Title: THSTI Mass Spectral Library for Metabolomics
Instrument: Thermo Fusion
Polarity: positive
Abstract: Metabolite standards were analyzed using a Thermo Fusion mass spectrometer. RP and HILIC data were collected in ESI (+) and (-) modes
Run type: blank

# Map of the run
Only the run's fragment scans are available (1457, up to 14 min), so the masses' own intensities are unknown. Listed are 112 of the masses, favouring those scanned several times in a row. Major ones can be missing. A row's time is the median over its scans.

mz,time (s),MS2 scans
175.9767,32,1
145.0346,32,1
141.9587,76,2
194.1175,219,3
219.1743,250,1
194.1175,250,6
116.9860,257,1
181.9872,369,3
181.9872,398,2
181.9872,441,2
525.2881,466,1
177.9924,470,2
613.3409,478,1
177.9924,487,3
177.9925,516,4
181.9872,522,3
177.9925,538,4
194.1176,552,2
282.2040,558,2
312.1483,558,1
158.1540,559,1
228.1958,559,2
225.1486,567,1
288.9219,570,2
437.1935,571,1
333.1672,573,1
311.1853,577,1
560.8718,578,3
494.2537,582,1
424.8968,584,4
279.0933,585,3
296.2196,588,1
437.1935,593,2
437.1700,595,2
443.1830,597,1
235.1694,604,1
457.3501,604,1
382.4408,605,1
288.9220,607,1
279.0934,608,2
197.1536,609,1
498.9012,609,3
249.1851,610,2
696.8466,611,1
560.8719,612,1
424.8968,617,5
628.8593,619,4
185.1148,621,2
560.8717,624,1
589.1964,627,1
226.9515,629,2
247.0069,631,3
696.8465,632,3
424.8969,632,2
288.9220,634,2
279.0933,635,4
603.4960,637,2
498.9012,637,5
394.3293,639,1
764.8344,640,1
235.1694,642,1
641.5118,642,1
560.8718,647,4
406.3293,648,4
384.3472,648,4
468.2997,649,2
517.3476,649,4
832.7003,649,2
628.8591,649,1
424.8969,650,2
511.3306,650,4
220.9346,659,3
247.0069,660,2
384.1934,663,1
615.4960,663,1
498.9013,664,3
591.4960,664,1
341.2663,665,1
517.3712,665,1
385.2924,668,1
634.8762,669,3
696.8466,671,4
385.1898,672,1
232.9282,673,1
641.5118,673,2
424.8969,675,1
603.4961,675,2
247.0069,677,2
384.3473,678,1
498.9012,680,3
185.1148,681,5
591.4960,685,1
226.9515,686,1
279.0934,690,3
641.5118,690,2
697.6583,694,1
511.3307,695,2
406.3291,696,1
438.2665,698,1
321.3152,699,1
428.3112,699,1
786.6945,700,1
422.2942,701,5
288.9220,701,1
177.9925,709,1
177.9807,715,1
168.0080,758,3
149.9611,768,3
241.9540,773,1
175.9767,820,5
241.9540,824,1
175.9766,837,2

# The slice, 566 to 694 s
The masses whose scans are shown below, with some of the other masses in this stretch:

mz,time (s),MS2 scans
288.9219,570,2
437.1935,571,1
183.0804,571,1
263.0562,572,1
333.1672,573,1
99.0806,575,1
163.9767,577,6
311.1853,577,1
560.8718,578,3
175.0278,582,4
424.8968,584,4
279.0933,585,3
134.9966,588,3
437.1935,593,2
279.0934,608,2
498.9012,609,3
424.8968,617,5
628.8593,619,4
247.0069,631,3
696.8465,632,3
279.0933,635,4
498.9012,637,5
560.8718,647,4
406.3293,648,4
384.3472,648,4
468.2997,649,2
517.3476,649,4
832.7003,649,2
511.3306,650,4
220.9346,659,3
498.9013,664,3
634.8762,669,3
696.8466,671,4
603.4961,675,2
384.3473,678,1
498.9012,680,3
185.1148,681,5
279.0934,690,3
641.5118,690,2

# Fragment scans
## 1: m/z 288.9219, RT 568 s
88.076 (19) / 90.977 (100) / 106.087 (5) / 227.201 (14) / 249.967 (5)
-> Reads as inorganic or metal-containing ion. Estimated probability 0.80.

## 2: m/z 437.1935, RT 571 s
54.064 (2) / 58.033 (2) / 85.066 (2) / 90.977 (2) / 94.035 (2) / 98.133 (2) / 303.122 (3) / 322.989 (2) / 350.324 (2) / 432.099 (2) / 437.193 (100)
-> Likely formula C24H30O6 ([M+Na]+, ion C24H30NaO6+).

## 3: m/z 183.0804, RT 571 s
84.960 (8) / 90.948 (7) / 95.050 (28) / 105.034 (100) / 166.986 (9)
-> [M+H]+ of C13H10O, probably Benzophenone, O=C(c1ccccc1)c1ccccc1. Estimated probability 0.87. Likely class: Benzene and substituted derivatives.
Fragment ions:
  95.050 C6H7O+
  105.034 C7H5O+ benzoyl
Ranked candidates for C13H10O [M+H]+:
  Benzophenone, O=C(c1ccccc1)c1ccccc1 (0.87)
  other (0.13)

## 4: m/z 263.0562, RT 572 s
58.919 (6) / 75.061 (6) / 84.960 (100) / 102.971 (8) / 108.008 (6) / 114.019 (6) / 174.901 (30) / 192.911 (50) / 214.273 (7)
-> Reads as inorganic or metal-containing ion. Estimated probability 0.80.

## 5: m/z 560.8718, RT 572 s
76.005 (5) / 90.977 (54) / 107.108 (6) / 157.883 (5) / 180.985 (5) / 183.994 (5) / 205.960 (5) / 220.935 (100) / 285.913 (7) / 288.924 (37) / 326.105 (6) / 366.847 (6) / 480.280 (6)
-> Reads as inorganic or metal-containing ion. Estimated probability 0.80.

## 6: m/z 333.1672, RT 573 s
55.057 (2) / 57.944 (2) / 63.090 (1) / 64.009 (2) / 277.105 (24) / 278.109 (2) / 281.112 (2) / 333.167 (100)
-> Best ion formula, uncertain: C17H26NaO5+. Estimated probability 0.73.
Fragment ions:
  277.105 C13H18NaO5+
  333.167 C17H26NaO5+ precursor
Ranked candidates for C17H26O5 [M+Na]+:
  tert-butyl 6-(4-hydroxyphenoxy)hexyl carbonate, CC(C)(C)OC(=O)OCCCCCCOc1ccc(O)cc1 (0.12)
  COC1C2=C(C)C(=O)OC2(OC)CC2(O)CCCC(C)C12C (0.03)
  other (0.85)

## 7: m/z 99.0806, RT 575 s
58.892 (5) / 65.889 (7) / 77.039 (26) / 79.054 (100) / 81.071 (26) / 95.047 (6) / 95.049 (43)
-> Likely formula C6H10O ([M+H]+, ion C6H11O+).

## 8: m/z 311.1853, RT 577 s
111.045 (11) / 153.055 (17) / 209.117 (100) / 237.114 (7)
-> Likely formula C17H26O5 ([M+H]+, ion C17H27O5+). Estimated probability 0.88.
Fragment ions:
  111.045 C6H7O2+
  153.055 C8H9O3+
  209.117 C12H17O3+

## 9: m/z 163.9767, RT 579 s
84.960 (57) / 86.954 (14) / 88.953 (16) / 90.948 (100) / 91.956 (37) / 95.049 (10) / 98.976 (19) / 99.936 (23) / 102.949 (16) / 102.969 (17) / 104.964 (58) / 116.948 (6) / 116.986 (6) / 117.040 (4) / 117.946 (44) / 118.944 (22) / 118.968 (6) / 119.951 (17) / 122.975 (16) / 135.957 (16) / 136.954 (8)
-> Reads as inorganic or metal-containing ion. Estimated probability 0.80.

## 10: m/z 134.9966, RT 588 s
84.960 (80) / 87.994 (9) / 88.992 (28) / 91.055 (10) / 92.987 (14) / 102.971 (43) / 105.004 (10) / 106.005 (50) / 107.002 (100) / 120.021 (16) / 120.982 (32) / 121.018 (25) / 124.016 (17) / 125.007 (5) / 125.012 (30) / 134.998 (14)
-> Likely calcium adduct ion: CaC2H7O4+. Estimated probability 0.91.

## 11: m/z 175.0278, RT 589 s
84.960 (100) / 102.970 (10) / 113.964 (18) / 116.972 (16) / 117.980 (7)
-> Reads as inorganic or metal-containing ion. Estimated probability 0.80.

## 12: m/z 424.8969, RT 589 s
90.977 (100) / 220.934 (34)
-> Reads as inorganic or metal-containing ion. Estimated probability 0.65.

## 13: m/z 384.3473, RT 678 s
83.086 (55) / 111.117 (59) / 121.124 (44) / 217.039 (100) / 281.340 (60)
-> Composition C23H46NO3+; not identified further.

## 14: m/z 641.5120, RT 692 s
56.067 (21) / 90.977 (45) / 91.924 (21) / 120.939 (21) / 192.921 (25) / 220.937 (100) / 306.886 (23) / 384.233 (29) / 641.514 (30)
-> Reads as inorganic or metal-containing ion. Estimated probability 0.65.

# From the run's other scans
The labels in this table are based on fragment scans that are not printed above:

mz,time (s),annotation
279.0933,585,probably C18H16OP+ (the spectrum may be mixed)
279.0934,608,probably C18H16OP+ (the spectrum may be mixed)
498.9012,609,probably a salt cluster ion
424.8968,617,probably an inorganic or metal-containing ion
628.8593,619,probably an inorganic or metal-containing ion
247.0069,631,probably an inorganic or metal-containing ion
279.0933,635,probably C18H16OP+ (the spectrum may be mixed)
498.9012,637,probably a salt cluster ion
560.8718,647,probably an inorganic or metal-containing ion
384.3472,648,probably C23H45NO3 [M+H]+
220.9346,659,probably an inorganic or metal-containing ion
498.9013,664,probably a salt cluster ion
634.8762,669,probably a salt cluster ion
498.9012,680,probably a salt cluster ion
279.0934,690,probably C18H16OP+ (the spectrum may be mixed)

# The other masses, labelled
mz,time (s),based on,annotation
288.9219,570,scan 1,probably an inorganic or metal-containing ion
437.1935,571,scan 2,probably C24H30O6 [M+Na]+
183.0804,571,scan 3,"likely Benzophenone, C13H10O [M+H]+, usually a lab contaminant"
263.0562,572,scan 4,probably an inorganic or metal-containing ion
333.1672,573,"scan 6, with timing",probably [M+Na]+ of the molecule that gives 311.1853 (C17H26O5)
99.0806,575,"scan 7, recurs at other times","probably C6H10O [M+H]+ (perhaps background, or a peak's tail)"
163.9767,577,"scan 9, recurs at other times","probably an inorganic or metal-containing ion (perhaps background, or a peak's tail)"
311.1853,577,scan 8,probably C17H26O5 [M+H]+
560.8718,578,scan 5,probably an inorganic or metal-containing ion
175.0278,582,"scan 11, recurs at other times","probably an inorganic or metal-containing ion (perhaps background, or a peak's tail)"
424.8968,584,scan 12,probably an inorganic or metal-containing ion
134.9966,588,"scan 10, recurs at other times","probably a calcium adduct ion (perhaps background, or a peak's tail)"
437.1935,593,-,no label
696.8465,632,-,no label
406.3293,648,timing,probably [M+Na]+ of the molecule that gives 384.3472 (C23H45NO3)
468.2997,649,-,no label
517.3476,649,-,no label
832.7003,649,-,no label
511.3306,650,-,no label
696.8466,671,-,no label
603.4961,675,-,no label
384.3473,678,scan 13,probably C23H46NO3+
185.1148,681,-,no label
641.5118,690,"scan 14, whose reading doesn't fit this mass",no label

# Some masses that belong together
- At 577 s, 2 masses probably come from one molecule, C17H26O5: 311.1853 [M+H]+ and 333.1672 [M+Na]+.
- At 648 s, 2 masses probably come from one molecule, C23H45NO3: 384.3472 [M+H]+ and 406.3293 [M+Na]+.